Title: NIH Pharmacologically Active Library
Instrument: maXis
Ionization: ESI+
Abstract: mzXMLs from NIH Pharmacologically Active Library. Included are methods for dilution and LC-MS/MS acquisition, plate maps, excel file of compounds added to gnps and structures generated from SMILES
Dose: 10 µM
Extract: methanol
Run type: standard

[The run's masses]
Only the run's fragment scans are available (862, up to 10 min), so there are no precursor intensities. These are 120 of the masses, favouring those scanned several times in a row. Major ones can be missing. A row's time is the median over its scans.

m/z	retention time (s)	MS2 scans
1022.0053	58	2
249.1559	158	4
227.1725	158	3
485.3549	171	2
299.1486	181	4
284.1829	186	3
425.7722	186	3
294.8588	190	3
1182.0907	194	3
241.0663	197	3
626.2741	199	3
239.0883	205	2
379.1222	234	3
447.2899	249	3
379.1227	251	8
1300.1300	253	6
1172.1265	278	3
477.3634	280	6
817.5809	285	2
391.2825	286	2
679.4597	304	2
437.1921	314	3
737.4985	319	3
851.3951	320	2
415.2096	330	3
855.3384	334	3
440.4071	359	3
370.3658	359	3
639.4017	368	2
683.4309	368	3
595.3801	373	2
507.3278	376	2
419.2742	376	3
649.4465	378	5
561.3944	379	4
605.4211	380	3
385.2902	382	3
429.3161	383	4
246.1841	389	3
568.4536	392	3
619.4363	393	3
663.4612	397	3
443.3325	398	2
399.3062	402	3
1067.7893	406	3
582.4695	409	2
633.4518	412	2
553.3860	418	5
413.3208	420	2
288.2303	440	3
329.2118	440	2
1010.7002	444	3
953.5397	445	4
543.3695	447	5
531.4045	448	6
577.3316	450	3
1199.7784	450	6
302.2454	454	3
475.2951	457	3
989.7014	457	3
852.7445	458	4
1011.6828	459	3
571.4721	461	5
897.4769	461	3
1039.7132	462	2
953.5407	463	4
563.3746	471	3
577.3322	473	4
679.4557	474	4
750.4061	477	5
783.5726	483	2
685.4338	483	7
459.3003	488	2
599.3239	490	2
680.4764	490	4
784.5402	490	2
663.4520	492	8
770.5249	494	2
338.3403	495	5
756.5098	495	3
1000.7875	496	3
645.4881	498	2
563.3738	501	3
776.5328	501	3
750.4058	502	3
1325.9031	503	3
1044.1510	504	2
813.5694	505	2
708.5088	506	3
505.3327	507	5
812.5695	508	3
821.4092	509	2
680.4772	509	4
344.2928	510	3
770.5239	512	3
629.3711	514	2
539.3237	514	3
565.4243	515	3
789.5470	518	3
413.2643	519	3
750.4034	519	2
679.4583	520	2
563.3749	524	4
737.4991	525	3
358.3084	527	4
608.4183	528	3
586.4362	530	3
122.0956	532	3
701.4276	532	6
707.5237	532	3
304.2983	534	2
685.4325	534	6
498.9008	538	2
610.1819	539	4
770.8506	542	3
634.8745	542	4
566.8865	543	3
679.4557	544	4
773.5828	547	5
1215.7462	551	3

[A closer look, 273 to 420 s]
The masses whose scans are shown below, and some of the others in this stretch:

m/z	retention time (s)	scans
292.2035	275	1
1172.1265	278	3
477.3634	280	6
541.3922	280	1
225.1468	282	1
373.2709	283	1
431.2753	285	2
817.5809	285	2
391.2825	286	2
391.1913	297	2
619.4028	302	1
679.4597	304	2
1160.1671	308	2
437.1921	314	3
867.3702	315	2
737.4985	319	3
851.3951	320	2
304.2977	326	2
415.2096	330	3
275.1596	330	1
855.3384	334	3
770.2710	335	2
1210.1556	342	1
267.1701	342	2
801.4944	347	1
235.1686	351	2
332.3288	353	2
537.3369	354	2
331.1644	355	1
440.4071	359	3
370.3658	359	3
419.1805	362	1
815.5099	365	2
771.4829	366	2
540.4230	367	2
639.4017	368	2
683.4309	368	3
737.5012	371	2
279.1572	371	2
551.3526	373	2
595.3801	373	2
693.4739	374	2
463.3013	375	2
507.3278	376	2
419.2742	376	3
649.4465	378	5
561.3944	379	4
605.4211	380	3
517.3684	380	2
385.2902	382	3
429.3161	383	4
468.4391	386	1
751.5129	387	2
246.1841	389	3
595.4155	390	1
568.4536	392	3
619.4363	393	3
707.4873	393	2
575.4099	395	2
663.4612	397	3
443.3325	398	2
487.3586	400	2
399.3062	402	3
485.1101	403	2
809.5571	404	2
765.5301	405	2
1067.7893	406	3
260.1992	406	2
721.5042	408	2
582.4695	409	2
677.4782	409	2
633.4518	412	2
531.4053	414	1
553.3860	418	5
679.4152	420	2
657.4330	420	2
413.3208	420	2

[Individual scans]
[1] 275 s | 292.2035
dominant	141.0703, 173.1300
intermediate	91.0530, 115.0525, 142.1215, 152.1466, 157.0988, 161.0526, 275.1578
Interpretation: Fragment formulas: 173.1300 C13H17+, 157.0988 C12H13+, 141.0703 C11H9+, 115.0525 C9H7+, 91.0530 C7H7+. The ion is C21H26N+. (p = 0.97) Class: Naphthalenes.

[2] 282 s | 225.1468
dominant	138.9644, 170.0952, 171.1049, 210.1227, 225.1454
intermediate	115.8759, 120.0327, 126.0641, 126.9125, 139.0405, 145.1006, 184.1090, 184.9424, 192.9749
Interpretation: Best ion formula, uncertain: C13H21O3+. This scan alone may not settle the call. Much of the strong signal is not assigned to this ion.

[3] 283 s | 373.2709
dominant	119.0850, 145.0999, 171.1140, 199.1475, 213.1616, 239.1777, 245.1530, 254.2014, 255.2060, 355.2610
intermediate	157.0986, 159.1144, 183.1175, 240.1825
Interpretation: Assigned product ions: 355.2610 C24H35O2+, 239.1777 C18H23+. The ion is C24H37O3+. Possibly formed in the source. (p = 1.00)

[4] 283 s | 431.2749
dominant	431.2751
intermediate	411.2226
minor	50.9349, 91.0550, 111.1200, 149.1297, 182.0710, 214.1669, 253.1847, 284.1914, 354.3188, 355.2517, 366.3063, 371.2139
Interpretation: Best ion formula, uncertain: C24H40NaO5+. Another ion of the same compound would help confirm this.

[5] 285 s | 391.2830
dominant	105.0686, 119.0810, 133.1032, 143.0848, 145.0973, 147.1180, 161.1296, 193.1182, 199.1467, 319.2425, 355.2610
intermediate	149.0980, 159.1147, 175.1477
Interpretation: Precursor loses 2 H2O to 355.2610. The ion is C24H39O4+. Much of the strong signal is not assigned to this ion.

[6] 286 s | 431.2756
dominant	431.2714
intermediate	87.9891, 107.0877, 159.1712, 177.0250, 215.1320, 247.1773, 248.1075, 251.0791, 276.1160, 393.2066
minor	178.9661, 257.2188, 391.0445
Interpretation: Best ion formula, uncertain: C24H40NaO5+. Another ion of the same compound would help confirm this. Much of the strong signal is not assigned to this ion.

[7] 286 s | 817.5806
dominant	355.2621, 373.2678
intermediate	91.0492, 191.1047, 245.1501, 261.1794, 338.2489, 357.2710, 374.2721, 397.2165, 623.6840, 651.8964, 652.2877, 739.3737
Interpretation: The ion is C48H81O10+. This scan alone may not settle the call. Much of the strong signal is not assigned to this ion.

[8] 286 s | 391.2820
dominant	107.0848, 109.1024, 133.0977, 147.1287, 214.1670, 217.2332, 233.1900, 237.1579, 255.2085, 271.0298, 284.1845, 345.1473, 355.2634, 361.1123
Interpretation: The ion is C24H39O4+. This scan alone may not settle the call. Much of the strong signal is not assigned to this ion.

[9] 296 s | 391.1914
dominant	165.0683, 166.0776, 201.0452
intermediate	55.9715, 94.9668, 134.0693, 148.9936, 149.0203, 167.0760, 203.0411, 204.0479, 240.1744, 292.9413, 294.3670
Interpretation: Fragment formulas: 240.1744 C17H22N+, 165.0683 C13H9+. Meclizine, Cc1cccc(CN2CCN(C(c3ccccc3)c3ccc(Cl)cc3)CC2)c1; C25H27ClN2, [M+H]+. No standard was run.

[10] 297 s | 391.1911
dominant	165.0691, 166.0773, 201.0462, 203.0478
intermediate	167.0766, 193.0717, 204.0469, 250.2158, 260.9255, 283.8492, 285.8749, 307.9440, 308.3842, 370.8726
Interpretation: Tentatively Meclizine, Cc1cccc(CN2CCN(C(c3ccccc3)c3ccc(Cl)cc3)CC2)c1 (C25H27ClN2, [M+H]+). Much of the strong signal is not assigned to this ion.

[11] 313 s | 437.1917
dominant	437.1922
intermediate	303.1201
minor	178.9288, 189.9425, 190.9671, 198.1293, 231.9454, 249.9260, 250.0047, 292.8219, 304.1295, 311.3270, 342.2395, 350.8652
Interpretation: Best ion formula, uncertain: C24H30NaO6+. Another ion of the same compound would help confirm this.

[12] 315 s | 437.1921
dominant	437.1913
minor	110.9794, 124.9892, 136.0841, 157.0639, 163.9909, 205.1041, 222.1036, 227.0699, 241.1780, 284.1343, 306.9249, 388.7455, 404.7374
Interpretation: Best ion formula, uncertain: C24H30NaO6+. Another ion of the same compound would help confirm this.

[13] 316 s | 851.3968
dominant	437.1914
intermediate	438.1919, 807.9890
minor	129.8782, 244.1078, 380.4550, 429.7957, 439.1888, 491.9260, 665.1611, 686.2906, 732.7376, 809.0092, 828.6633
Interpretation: Best ion formula, uncertain: C48H60NaO12+. This scan alone may not settle the call. (p = 0.77)

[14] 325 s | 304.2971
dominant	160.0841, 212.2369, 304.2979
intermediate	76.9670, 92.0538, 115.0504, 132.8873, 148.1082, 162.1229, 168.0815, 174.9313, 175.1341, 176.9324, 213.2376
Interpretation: Likely Benzododecinium, CCCCCCCCCCCC[N+](C)(C)Cc1ccccc1 or a close isomer (C21H38N, [M]+). Much of the strong signal is not assigned to this ion.

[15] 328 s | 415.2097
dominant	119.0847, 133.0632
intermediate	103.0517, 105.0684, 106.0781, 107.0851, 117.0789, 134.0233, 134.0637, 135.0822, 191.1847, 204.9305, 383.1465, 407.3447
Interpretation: Likely formula C22H32O6 ([M+Na]+, ion C22H32NaO6+). This scan alone may not settle the call. (p = 0.75).
Candidates for C22H32O6 [M+Na]+, with the chance of each:
  0.24 CC(=O)OCC(=CC(=O)O)CCC1C(C=O)=CC(O)C2C(C)(C)CCCC12C
  0.76 something else

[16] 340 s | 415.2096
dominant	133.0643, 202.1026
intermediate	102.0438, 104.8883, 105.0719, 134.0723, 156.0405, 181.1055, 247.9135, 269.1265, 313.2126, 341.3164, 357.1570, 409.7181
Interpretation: Best ion formula, uncertain: C24H31O6+. This scan alone may not settle the call. Much of the strong signal is not assigned to this ion.

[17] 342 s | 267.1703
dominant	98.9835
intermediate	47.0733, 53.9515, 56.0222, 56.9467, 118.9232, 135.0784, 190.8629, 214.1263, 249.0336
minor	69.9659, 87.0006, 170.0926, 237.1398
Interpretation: Likely formula C12H27O4P ([M+H]+, ion C12H28O4P+). (p = 0.78) Class: Organic phosphoric acids and derivatives. This scan alone may not settle the call.

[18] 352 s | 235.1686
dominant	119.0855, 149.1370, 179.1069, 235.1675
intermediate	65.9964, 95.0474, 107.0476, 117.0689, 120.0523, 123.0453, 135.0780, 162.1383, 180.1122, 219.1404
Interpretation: Precursor loses C4H8 to 179.1069. Best ion formula, uncertain: C15H23O2+.

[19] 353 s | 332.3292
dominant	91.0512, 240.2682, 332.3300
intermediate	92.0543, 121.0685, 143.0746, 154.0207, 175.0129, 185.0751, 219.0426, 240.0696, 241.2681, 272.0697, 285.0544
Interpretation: Tentatively Benzyl-dimethyl-tetradecylammonium, CCCCCCCCCCCCCC[N+](C)(C)Cc1ccccc1 or a related isomer (C23H42N, [M]+). Much of the strong signal is not assigned to this ion.

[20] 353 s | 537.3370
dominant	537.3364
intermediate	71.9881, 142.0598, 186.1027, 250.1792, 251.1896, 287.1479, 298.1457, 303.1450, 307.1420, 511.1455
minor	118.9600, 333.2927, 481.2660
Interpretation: Best ion formula, uncertain: C28H50NaO8+. This scan alone may not settle the call.

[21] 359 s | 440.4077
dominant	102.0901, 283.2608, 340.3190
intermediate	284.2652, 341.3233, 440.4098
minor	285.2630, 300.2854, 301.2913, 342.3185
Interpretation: Likely formula C27H53NO3 ([M+H]+, ion C27H54NO3+). (p = 0.90). Class: Fatty Acyls. This scan alone may not settle the call.
Candidates for C27H53NO3 [M+H]+, with the chance of each:
  0.19 CCCCCCCCCCCCCCCC(=O)OCCN1C(C)(C)CC(O)CC1(C)C (in silico)
  0.81 something else

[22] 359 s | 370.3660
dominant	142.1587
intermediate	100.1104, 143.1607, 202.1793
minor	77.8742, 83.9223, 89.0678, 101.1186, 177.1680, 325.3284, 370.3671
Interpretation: Best ion formula, uncertain: C23H48NO2+. This scan alone may not settle the call. (p = 0.76)

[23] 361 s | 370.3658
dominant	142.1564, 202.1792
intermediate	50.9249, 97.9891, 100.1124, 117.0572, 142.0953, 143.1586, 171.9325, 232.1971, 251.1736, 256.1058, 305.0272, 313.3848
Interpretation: Best ion formula, uncertain: C23H48NO2+. This scan alone may not settle the call. Much of the strong signal is not assigned to this ion.

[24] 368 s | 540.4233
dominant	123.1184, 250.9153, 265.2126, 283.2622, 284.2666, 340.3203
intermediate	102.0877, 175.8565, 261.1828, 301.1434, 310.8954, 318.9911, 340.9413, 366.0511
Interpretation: Best ion formula, uncertain: C31H58NO6+. This scan alone may not settle the call. Much of the strong signal is not assigned to this ion.

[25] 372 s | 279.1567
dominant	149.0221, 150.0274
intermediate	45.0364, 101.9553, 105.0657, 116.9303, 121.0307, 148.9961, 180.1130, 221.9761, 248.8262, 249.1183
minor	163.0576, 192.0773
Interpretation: Best ion formula, uncertain: C16H23O4+. Much of the strong signal is not assigned to this ion.

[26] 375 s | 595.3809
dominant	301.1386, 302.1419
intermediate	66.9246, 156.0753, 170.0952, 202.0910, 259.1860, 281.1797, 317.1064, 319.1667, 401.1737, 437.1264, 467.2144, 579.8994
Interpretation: Best ion formula, uncertain: C33H55O9+. This scan alone may not settle the call. Much of the strong signal is not assigned to this ion.

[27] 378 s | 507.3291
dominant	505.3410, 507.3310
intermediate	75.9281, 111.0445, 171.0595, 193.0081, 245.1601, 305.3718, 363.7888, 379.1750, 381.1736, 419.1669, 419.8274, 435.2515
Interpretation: Best ion formula, uncertain: C29H47O7+. This scan alone may not settle the call. Much of the strong signal is not assigned to this ion.

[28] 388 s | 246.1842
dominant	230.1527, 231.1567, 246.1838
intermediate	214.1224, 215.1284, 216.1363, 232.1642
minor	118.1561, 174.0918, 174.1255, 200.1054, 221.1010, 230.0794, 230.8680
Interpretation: Fragment formulas: 230.1527 C15H20NO+, 216.1363 C14H18NO+, 174.0918 C11H12NO+. Best ion formula, uncertain: C16H24NO+. (p = 0.83)

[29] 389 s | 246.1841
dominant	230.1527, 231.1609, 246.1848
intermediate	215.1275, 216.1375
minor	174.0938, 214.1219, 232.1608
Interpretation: Assigned ions: 230.1527 C15H20NO+, 216.1375 C14H18NO+. Likely formula C16H23NO ([M+H]+, ion C16H24NO+). (p = 0.70)

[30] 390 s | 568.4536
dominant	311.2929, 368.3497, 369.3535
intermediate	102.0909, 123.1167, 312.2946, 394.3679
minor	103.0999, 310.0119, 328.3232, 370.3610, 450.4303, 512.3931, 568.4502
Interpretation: Peaks explained: 368.3497 C23H46NO2+, 311.2929 C20H39O2+. Likely formula C33H61NO6 ([M+H]+, ion C33H62NO6+). (p = 0.81).
Candidates for C33H61NO6 [M+H]+, with the chance of each:
  0.21 CCCCCCCCCCCCCCCCCC(=O)OCCN1C(C)(C)CC(OC(=O)CCC(=O)O)CC1(C)C (in silico)
  0.79 something else

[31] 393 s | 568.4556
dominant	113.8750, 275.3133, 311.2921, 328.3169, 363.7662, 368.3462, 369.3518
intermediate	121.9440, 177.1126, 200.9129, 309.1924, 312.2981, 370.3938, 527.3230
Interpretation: Best ion formula, uncertain: C33H62NO6+. This scan alone may not settle the call. Much of the strong signal is not assigned to this ion.

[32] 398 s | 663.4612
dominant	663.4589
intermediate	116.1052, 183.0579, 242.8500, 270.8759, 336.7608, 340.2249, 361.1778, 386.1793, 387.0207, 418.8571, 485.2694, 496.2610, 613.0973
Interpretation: Best ion formula, uncertain: C42H64O4P+. This scan alone may not settle the call. Much of the strong signal is not assigned to this ion.

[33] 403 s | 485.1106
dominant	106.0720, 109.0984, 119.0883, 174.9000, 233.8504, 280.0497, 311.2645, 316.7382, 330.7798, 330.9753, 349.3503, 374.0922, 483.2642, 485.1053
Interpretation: Best ion formula, uncertain: C23H21F3N2NaO3S+. Another ion of the same compound would help confirm this. Much of the strong signal is not assigned to this ion.

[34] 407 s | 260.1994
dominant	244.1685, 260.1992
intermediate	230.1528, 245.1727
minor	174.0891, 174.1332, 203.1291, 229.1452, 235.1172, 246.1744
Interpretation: Likely formula C17H25NO ([M+H]+, ion C17H26NO+). (p = 0.82)

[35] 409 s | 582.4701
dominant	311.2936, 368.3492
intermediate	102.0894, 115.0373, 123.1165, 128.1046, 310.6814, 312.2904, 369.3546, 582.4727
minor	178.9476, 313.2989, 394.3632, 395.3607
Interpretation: Best ion formula, uncertain: C34H64NO6+. This scan alone may not settle the call. (p = 0.86)

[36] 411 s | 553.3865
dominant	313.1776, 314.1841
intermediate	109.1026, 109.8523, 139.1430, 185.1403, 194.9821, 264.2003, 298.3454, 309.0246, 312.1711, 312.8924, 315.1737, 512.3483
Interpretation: Best ion formula, uncertain: C30H58NaO5S+. Another ion of the same compound would help confirm this. Much of the strong signal is not assigned to this ion.

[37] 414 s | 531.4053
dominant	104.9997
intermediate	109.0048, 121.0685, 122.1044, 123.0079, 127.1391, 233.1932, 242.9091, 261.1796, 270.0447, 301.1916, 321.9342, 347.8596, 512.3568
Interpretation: Tentatively Didodecyl 3,3'-sulphinylbispropionate, CCCCCCCCCCCCOC(=O)CC[S+]([O-])CCC(=O)OCCCCCCCCCCCC or a related isomer (C30H58O5S, [M+H]+). Much of the strong signal is not assigned to this ion.

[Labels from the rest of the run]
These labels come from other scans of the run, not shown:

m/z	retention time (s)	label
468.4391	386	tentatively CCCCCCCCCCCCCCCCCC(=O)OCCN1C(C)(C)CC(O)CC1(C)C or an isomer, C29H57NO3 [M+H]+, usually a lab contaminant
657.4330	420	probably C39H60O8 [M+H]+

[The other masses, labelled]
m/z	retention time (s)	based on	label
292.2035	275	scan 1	C21H26N+
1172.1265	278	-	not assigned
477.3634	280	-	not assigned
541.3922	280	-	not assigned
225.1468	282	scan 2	tentatively C13H21O3+ (the spectrum may be mixed)
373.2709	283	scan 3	C24H37O3+
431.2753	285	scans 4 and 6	tentatively C24H40NaO5+
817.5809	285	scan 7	probably C48H81O10+ (the spectrum may be mixed)
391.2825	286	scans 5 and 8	probably C24H39O4+ (the spectrum may be mixed)
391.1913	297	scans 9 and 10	likely Meclizine, C25H27ClN2 [M+H]+
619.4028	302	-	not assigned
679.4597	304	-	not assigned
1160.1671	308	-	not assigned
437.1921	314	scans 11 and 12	tentatively C24H30NaO6+
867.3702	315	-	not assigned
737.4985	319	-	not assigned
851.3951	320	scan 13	tentatively C48H60NaO12+
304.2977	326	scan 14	likely Benzododecinium or an isomer, C21H38N [M]+ (the spectrum may be mixed), usually a lab contaminant
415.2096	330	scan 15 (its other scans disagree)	probably C22H32O6 [M+Na]+
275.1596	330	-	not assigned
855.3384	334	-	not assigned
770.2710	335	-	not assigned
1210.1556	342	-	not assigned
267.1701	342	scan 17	probably C12H27O4P [M+H]+
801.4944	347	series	likely an ethoxylated polymer, one of a series with steps of C2H4O
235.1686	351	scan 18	tentatively C15H23O2+
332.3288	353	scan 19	tentatively Benzyl-dimethyl-tetradecylammonium or an isomer, C23H42N [M]+ (the spectrum may be mixed), usually a lab contaminant
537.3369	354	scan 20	tentatively C28H50NaO8+, in a PEG-type series, so probably a contaminant
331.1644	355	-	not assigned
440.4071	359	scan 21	probably C27H53NO3 [M+H]+
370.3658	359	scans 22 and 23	tentatively C23H48NO2+
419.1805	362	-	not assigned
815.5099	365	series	likely an ethoxylated polymer, one of a series with steps of C2H4O
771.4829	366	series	likely an ethoxylated polymer, one of a series with steps of C2H4O
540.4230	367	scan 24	tentatively C31H58NO6+ (the spectrum may be mixed)
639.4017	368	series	likely an ethoxylated polymer, one of a series with steps of C2H4O
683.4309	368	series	likely an ethoxylated polymer, one of a series with steps of C2H4O
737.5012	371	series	likely an ethoxylated polymer, one of a series with steps of C2H4O
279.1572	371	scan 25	tentatively C16H23O4+ (the spectrum may be mixed)
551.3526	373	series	likely an ethoxylated polymer, one of a series with steps of C2H4O
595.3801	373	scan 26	tentatively C33H55O9+ (the spectrum may be mixed), in a PEG-type series, so probably a contaminant
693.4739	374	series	likely an ethoxylated polymer, one of a series with steps of C2H4O
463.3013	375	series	likely an ethoxylated polymer, one of a series with steps of C2H4O
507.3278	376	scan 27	tentatively C29H47O7+ (the spectrum may be mixed), in a PEG-type series, so probably a contaminant
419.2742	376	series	likely an ethoxylated polymer, one of a series with steps of C2H4O
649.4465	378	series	likely an ethoxylated polymer, one of a series with steps of C2H4O
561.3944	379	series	likely an ethoxylated polymer, one of a series with steps of C2H4O
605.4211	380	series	likely an ethoxylated polymer, one of a series with steps of C2H4O
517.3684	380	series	likely an ethoxylated polymer, one of a series with steps of C2H4O
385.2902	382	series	likely an ethoxylated polymer, one of a series with steps of C2H4O
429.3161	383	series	likely an ethoxylated polymer, one of a series with steps of C2H4O
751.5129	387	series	likely an ethoxylated polymer, one of a series with steps of C2H4O
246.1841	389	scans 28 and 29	probably C16H23NO [M+H]+
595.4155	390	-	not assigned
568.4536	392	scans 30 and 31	probably C33H61NO6 [M+H]+
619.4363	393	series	likely an ethoxylated polymer, one of a series with steps of C2H4O
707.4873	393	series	likely an ethoxylated polymer, one of a series with steps of C2H4O
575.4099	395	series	likely an ethoxylated polymer, one of a series with steps of C2H4O
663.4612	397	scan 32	tentatively C42H64O4P+ (the spectrum may be mixed), in a PEG-type series, so probably a contaminant
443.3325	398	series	likely an ethoxylated polymer, one of a series with steps of C2H4O
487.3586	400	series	likely an ethoxylated polymer, one of a series with steps of C2H4O
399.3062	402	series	likely an ethoxylated polymer, one of a series with steps of C2H4O
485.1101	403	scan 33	tentatively C23H21F3N2NaO3S+ (the spectrum may be mixed)
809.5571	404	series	likely an ethoxylated polymer, one of a series with steps of C2H4O
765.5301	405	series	likely an ethoxylated polymer, one of a series with steps of C2H4O
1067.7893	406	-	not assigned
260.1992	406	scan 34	probably C17H25NO [M+H]+
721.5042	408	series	likely an ethoxylated polymer, one of a series with steps of C2H4O
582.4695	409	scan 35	tentatively C34H64NO6+
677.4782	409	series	likely an ethoxylated polymer, one of a series with steps of C2H4O
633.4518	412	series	likely an ethoxylated polymer, one of a series with steps of C2H4O
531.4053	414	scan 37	tentatively Didodecyl 3,3'-sulphinylbispropionate or an isomer, C30H58O5S [M+H]+ (the spectrum may be mixed), usually a lab contaminant
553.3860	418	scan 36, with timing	probably [M+Na]+ of the molecule that gives 531.4053 (tentatively Didodecyl 3,3'-sulphinylbispropionate or an isomer), usually a lab contaminant
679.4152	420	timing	probably [M+Na]+ of the molecule that gives 657.4330 (C39H60O8)
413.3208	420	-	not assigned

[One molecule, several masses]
- At 414 s, 2 masses probably come from one molecule, tentatively Didodecyl 3,3'-sulphinylbispropionate or an isomer (C30H58O5S), usually a lab contaminant: 531.4053 [M+H]+ and 553.3860 [M+Na]+.
- At 420 s, 2 masses probably come from one molecule, C39H60O8: 657.4330 [M+H]+ and 679.4152 [M+Na]+.